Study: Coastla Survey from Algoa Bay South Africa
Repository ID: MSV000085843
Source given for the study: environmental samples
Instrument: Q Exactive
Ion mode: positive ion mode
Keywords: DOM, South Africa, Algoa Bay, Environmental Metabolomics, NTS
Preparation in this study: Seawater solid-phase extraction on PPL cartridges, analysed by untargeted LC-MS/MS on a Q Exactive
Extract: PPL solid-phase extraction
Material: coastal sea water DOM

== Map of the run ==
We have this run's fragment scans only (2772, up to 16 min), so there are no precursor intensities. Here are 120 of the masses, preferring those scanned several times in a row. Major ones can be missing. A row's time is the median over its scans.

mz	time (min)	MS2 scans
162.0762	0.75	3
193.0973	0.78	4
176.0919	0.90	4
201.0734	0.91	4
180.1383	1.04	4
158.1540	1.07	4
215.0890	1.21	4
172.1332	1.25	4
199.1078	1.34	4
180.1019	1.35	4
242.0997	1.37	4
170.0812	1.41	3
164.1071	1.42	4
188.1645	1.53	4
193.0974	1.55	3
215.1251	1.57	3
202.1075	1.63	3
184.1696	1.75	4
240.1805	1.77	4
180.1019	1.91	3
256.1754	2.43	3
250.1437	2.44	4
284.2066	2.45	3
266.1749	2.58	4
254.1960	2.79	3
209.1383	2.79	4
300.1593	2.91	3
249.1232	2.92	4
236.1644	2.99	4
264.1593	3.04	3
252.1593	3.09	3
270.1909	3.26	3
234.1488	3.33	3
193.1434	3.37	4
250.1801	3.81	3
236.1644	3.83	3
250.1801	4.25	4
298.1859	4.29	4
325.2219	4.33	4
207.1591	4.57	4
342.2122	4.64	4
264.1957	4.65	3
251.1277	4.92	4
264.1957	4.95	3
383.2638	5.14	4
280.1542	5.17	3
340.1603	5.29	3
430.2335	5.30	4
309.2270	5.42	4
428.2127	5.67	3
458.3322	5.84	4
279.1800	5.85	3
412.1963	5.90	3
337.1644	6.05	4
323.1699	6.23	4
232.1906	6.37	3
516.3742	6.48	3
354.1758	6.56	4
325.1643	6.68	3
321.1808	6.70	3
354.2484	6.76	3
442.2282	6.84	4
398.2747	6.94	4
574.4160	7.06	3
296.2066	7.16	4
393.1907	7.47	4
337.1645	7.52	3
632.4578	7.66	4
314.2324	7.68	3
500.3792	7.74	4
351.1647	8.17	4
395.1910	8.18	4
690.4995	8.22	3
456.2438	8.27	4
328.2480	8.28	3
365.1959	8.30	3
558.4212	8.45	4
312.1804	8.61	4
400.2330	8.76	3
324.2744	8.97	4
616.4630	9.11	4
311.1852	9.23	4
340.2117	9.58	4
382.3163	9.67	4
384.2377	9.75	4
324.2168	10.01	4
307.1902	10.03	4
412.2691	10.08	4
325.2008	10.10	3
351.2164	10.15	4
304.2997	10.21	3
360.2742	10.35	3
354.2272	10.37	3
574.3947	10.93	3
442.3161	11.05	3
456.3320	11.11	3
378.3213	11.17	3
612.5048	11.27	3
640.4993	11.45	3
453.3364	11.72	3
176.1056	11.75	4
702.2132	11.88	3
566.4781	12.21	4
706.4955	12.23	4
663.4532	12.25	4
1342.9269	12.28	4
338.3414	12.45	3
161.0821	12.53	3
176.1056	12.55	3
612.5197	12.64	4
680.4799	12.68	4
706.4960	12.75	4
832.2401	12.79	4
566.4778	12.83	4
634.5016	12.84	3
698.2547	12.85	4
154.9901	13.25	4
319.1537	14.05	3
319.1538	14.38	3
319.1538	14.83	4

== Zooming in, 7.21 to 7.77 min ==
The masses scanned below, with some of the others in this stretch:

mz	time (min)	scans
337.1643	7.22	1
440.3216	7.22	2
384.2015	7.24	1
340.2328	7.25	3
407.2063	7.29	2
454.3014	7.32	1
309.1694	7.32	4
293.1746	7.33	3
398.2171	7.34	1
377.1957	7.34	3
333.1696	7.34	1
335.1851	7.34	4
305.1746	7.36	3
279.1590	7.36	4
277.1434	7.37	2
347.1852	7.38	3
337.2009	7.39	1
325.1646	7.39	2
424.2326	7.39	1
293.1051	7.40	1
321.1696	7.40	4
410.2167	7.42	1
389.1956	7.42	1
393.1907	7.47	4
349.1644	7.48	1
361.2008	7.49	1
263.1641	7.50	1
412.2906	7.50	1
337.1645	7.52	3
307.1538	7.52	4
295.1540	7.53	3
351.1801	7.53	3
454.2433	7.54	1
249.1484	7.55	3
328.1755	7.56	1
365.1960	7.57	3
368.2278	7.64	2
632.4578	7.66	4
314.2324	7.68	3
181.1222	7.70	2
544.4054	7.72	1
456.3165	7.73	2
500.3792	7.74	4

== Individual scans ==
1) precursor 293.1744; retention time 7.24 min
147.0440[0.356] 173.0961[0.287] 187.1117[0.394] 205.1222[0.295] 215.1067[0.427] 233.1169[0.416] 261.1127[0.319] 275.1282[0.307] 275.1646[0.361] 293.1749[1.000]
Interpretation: Composition C17H25O4+; not identified further.

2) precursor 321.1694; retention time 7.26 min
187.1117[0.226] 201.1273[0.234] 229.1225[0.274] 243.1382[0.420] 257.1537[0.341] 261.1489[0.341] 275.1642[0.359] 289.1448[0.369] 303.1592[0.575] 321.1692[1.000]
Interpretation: Peaks explained: 303.1592 C18H23O4+, 275.1642 C17H23O3+, 257.1537 C17H21O2+, 243.1382 C16H19O2+. Ion C18H25O5+, likely [M+H]+ of C18H24O5; structure open.

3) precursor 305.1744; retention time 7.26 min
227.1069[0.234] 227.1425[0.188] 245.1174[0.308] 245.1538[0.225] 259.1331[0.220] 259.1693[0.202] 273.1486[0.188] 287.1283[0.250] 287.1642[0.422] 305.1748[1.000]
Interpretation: Fragment formulas: 287.1642 C18H23O3+, 259.1693 C17H23O2+, 259.1331 C16H19O3+, 245.1538 C16H21O2+, 245.1174 C15H17O3+, 227.1069 C15H15O2+. Composition C18H25O4+; not identified further.

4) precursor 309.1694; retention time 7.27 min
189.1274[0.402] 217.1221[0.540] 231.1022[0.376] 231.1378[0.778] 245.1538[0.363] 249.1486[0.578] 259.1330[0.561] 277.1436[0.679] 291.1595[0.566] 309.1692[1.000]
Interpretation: Assigned product ions: 291.1595 C17H23O4+, 277.1436 C16H21O4+, 249.1486 C15H21O3+, 231.1378 C15H19O2+. Composition C17H25O5+; not identified further.

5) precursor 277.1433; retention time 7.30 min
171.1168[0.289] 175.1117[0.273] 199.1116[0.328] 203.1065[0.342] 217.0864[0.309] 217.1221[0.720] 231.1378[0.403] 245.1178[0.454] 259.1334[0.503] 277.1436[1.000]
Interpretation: Peaks explained: 259.1334 C16H19O3+, 217.1221 C14H17O2+. Composition C16H21O4+; not identified further.

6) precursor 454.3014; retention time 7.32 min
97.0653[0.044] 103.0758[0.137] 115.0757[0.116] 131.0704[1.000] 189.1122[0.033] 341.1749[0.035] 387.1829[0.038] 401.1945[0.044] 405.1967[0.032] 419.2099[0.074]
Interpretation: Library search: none. Tentative formulas, best first: C21H44NO9+, score 0.64. Top candidate: [M+NH4]+ of C21H40O9. If C21H44NO9+: assigned ions: 131.0704 C6H11O3+, 115.0757 C6H11O2+, 103.0758 C5H11O2+, 97.0653 C6H9O+.

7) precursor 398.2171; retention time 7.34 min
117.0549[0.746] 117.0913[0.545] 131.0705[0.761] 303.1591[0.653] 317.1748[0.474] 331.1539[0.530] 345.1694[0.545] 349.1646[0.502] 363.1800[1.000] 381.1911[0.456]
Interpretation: Assigned ions: 363.1800 C20H27O6+, 303.1591 C18H23O4+, 131.0705 C6H11O3+, 117.0549 C5H9O3+. Ion C20H32NO7+, likely [M+NH4]+ of C20H28O7; structure open.

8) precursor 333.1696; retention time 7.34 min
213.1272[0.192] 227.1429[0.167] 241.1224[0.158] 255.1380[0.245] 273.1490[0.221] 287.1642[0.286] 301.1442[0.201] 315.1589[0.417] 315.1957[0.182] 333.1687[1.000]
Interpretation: Fragment formulas: 315.1589 C19H23O4+, 287.1642 C18H23O3+. Composition C19H25O5+; not identified further.

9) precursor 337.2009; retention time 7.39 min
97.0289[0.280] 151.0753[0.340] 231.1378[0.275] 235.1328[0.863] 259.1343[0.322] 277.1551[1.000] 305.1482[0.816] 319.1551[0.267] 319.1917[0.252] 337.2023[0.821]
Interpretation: Composition C19H29O5+; not identified further. This scan alone may not settle the call.

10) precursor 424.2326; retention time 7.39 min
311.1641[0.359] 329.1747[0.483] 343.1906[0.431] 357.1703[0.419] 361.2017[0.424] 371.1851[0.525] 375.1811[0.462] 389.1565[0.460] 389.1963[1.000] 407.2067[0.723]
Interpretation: Assigned ions: 407.2067 C22H31O7+, 389.1963 C22H29O6+. Composition C22H34NO7+; not identified further.

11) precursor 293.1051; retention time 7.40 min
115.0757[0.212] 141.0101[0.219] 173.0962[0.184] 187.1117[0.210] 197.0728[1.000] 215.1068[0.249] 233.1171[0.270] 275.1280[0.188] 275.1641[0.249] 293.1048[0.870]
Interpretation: Likely Climbazole, CC(C)(C)C(=O)C(Oc1ccc(Cl)cc1)n1ccnc1 or a close isomer (C15H17ClN2O2, [M+H]+). This scan alone may not settle the call.
Candidates for C15H17ClN2O2 [M+H]+, with the chance of each:
Climbazole, CC(C)(C)C(=O)C(Oc1ccc(Cl)cc1)n1ccnc1, p=36%
something else, p=64%

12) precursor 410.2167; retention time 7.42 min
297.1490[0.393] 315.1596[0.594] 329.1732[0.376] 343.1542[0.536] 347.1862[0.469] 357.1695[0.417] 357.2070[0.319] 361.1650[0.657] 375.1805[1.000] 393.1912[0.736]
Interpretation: Fragment formulas: 393.1912 C21H29O7+, 375.1805 C21H27O6+. Ion C21H32NO7+, likely [M+NH4]+ of C21H28O7; structure open.

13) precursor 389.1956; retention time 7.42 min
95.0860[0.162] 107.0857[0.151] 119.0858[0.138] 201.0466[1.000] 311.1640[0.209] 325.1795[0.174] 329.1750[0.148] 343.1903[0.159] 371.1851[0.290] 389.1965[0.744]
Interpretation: Fragments: 371.1851 C22H27O5+, 325.1795 C21H25O3+, 311.1640 C20H23O3+, 95.0860 C7H11+. Ion C22H29O6+, likely [M+H]+ of C22H28O6; structure open.
Candidates for C22H28O6 [M+H]+, with the chance of each:
Quassin, COC1=CC(C)C2CC3OC(=O)CC4C(C)=C(OC)C(=O)C(C2(C)C1=O)C34C, p=6%
CC12CCC(=O)C=C1CCC1C2C(=O)CC2(C)C1CCC21OC(=O)C(O)C1O, p=4%
COC1=CC(C)C2CC3OC(=O)C=C4C(C)C5OCOC5C(C43C)C2(C)C1=O, p=3%
something else, p=87%

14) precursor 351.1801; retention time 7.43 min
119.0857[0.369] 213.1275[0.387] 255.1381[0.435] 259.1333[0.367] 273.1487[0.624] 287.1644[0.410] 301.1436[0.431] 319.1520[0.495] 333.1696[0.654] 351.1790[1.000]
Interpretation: Fragments: 333.1696 C19H25O5+, 301.1436 C18H21O4+, 287.1644 C18H23O3+, 273.1487 C17H21O3+, 255.1381 C17H19O2+, 213.1275 C15H17O+. Ion C19H27O6+, likely [M+H]+ of C19H26O6; structure open.

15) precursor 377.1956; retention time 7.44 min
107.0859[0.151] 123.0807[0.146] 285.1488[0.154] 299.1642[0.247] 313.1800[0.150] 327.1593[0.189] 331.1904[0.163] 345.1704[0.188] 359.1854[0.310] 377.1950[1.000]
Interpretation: Assigned ions: 359.1854 C21H27O5+, 345.1704 C20H25O5+, 327.1593 C20H23O4+, 299.1642 C19H23O3+. Composition C21H29O6+; not identified further. Likely class: Prenol lipids.

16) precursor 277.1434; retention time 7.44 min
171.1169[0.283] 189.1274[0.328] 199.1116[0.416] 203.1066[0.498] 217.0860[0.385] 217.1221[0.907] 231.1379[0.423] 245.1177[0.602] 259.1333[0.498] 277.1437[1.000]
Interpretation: Fragments: 259.1333 C16H19O3+, 245.1177 C15H17O3+, 217.1221 C14H17O2+, 203.1066 C13H15O2+. Composition C16H21O4+; not identified further.

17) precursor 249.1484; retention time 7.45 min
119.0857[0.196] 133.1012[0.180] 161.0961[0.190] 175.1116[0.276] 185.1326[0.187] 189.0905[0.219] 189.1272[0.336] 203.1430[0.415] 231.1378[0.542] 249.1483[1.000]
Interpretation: Peaks explained: 231.1378 C15H19O2+, 203.1430 C14H19O+, 189.1272 C13H17O+. Composition C15H21O3+; not identified further.

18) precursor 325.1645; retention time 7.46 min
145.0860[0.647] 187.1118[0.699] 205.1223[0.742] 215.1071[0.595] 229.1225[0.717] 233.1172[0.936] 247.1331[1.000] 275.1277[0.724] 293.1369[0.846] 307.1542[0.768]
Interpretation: Composition C17H25O6+; not identified further. Another ion of the same compound would help confirm this.

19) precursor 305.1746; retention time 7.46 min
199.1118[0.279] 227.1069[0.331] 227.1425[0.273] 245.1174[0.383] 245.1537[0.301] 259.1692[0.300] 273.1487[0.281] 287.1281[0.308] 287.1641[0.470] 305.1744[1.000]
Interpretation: Fragments: 287.1641 C18H23O3+, 273.1487 C17H21O3+, 259.1692 C17H23O2+, 245.1537 C16H21O2+, 245.1174 C15H17O3+, 227.1069 C15H15O2+. Composition C18H25O4+; not identified further.

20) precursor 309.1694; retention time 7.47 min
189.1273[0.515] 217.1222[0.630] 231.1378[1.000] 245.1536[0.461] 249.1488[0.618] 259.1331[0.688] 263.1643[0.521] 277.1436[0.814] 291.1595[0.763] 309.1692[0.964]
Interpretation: Peaks explained: 291.1595 C17H23O4+, 277.1436 C16H21O4+, 259.1331 C16H19O3+, 249.1488 C15H21O3+, 231.1378 C15H19O2+, 217.1222 C14H17O2+. Composition C17H25O5+; not identified further.

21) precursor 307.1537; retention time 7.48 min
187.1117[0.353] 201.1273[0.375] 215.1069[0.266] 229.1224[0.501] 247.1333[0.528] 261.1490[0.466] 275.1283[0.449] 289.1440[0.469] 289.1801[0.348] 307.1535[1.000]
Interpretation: Assigned product ions: 289.1440 C17H21O4+, 261.1490 C16H21O3+, 247.1333 C15H19O3+, 229.1224 C15H17O2+. Composition C17H23O5+; not identified further.

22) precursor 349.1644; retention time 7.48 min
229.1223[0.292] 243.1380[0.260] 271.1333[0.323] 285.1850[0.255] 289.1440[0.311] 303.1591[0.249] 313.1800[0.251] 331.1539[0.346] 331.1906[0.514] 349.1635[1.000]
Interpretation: Peaks explained: 331.1539 C19H23O5+, 303.1591 C18H23O4+, 289.1440 C17H21O4+, 271.1333 C17H19O3+, 243.1380 C16H19O2+, 229.1223 C15H17O2+. Composition C19H25O6+; not identified further.

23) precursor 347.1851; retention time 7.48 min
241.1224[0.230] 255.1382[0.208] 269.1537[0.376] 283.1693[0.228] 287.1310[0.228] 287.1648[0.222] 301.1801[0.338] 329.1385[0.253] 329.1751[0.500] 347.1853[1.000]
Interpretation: Fragments: 329.1751 C20H25O4+, 301.1801 C19H25O3+, 287.1648 C18H23O3+, 283.1693 C19H23O2+, 269.1537 C18H21O2+, 241.1224 C16H17O2+. Composition C20H27O5+; not identified further.

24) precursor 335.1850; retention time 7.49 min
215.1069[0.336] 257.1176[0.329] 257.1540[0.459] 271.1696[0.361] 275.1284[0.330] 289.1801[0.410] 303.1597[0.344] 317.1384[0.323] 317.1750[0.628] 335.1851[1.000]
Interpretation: Peaks explained: 317.1750 C19H25O4+, 289.1801 C18H25O3+, 271.1696 C18H23O2+, 257.1540 C17H21O2+. Composition C19H27O5+; not identified further.

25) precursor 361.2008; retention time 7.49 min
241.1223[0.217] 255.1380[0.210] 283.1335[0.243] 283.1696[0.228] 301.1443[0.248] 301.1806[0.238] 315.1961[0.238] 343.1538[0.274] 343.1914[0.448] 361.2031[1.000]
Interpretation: Assigned ions: 343.1914 C21H27O4+, 301.1443 C18H21O4+. Composition C21H29O5+; not identified further.

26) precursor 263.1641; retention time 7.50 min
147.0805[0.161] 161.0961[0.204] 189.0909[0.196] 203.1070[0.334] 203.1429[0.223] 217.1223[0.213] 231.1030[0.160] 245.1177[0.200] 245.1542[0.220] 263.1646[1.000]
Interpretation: Peaks explained: 245.1542 C16H21O2+, 203.1429 C14H19O+, 203.1070 C13H15O2+. Composition C16H23O3+; not identified further.

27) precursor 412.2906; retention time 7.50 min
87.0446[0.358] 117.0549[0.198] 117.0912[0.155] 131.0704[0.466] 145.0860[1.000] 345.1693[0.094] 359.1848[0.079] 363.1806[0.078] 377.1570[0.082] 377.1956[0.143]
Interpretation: Fragments: 131.0704 C6H11O3+, 117.0549 C5H9O3+, 87.0446 C4H7O2+. Ion C19H42NO8+, likely [M+NH4]+ of C19H38O8; structure open.

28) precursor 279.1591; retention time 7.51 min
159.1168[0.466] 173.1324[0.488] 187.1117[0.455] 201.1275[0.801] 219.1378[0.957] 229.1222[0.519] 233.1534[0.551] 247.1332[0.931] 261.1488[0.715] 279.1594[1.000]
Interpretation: Assigned product ions: 261.1488 C16H21O3+, 247.1332 C15H19O3+, 219.1378 C14H19O2+, 201.1275 C14H17O+. Ion C16H23O4+, likely [M+H]+ of C16H22O4; structure open.

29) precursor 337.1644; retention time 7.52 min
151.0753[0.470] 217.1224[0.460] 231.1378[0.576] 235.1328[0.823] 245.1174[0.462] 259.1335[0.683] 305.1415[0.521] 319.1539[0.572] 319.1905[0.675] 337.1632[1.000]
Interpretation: Fragment formulas: 259.1335 C16H19O3+, 235.1328 C14H19O3+. Composition C18H25O6+; not identified further.

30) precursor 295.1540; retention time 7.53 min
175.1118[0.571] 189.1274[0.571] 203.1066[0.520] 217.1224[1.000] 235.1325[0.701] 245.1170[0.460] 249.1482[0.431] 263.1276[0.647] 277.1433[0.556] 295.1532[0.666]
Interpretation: Assigned product ions: 263.1276 C15H19O4+, 235.1325 C14H19O3+, 217.1224 C14H17O2+, 175.1118 C12H15O+. Ion C16H23O5+, likely [M+H]+ of C16H22O5; structure open.

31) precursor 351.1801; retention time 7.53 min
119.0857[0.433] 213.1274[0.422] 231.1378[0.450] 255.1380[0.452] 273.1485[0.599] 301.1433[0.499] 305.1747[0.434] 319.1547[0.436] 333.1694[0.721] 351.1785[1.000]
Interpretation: Assigned product ions: 333.1694 C19H25O5+, 273.1485 C17H21O3+. Ion C19H27O6+, likely [M+H]+ of C19H26O6; structure open.

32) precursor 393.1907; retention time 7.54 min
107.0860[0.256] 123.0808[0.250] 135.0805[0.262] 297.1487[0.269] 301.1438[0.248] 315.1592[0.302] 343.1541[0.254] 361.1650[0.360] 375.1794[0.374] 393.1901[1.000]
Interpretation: Elutes with scan 12, and together they fit one molecule, C21H28O7, as [M+NH4]+ there and [M+H]+ here. That would make the ion C21H29O7+.

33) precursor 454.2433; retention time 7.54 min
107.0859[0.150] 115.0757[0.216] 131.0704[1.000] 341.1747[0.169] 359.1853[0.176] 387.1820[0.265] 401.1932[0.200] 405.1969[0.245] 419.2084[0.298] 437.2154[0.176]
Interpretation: Assigned product ions: 359.1853 C21H27O5+, 341.1747 C21H25O4+, 131.0704 C6H11O3+, 115.0757 C6H11O2+. Best ion formula, uncertain: C23H36NO8+.

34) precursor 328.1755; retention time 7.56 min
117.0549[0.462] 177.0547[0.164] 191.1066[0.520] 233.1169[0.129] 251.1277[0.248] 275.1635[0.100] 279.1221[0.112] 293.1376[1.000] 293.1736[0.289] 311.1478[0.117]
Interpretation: Ion C16H26NO6+, likely [M+NH4]+ of C16H22O6; structure open.

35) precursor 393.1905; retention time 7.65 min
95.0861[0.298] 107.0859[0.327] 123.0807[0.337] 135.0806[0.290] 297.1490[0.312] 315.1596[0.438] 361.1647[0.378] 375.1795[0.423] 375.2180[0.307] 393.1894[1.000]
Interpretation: This mass peaks at the same time as that of scan 12, and together they fit one molecule, C21H28O7, as [M+NH4]+ there and [M+H]+ here. The ion is then C21H29O7+.

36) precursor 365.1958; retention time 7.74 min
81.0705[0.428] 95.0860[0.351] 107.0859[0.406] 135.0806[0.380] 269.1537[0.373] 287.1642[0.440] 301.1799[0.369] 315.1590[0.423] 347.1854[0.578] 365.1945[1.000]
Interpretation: Assigned product ions: 347.1854 C20H27O5+, 315.1590 C19H23O4+, 287.1642 C18H23O3+, 81.0705 C6H9+. Composition C20H29O6+; not identified further.

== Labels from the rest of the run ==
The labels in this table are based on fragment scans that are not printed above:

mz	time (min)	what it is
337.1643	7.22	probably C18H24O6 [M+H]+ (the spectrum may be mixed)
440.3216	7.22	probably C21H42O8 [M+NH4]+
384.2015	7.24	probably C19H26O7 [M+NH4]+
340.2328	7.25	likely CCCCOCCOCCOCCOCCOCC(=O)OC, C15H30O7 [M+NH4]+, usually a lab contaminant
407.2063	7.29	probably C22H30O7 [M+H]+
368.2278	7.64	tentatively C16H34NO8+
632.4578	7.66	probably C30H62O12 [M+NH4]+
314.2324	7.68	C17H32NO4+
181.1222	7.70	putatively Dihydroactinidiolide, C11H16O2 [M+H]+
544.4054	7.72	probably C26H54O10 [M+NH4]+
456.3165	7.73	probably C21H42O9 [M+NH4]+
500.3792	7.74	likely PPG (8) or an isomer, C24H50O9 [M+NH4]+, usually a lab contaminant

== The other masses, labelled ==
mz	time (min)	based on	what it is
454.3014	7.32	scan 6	unassigned
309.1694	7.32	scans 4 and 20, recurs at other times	C17H25O5+ (perhaps background, or a peak's tail)
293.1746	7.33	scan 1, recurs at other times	C17H25O4+ (perhaps background, or a peak's tail)
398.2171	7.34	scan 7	probably C20H28O7 [M+NH4]+
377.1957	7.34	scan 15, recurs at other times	C21H29O6+ (perhaps background, or a peak's tail)
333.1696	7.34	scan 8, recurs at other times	C19H25O5+ (perhaps background, or a peak's tail)
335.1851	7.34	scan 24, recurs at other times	C19H27O5+ (perhaps background, or a peak's tail)
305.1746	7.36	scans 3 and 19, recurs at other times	C18H25O4+ (perhaps background, or a peak's tail)
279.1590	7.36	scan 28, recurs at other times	probably C16H22O4 [M+H]+ (perhaps background, or a peak's tail)
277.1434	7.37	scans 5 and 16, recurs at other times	C16H21O4+ (perhaps background, or a peak's tail)
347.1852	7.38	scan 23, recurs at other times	C20H27O5+ (perhaps background, or a peak's tail)
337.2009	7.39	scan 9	probably C19H29O5+
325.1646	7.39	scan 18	probably C17H25O6+
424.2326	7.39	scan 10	C22H34NO7+
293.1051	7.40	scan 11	likely Climbazole or an isomer, C15H17ClN2O2 [M+H]+
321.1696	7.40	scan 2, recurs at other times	probably C18H24O5 [M+H]+ (perhaps background, or a peak's tail)
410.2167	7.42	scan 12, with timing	probably [M+NH4]+ of the molecule that gives 393.1907 (C21H28O7)
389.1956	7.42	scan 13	probably C22H28O6 [M+H]+
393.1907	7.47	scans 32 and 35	probably C21H28O7 [M+H]+
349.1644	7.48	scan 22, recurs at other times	C19H25O6+ (perhaps background, or a peak's tail)
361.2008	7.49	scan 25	C21H29O5+
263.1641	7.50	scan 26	C16H23O3+
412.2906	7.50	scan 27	probably C19H38O8 [M+NH4]+
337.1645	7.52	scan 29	C18H25O6+
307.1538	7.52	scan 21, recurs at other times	C17H23O5+ (perhaps background, or a peak's tail)
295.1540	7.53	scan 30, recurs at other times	probably C16H22O5 [M+H]+ (perhaps background, or a peak's tail)
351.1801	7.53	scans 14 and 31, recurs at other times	probably C19H26O6 [M+H]+ (perhaps background, or a peak's tail)
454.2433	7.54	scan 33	tentatively C23H36NO8+
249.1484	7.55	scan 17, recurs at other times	C15H21O3+ (perhaps background, or a peak's tail)
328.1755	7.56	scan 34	probably C16H22O6 [M+NH4]+
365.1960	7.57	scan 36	C20H29O6+

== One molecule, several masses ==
- At 7.47 min, 2 masses probably come from one molecule, C21H28O7: 393.1907 [M+H]+ and 410.2167 [M+NH4]+.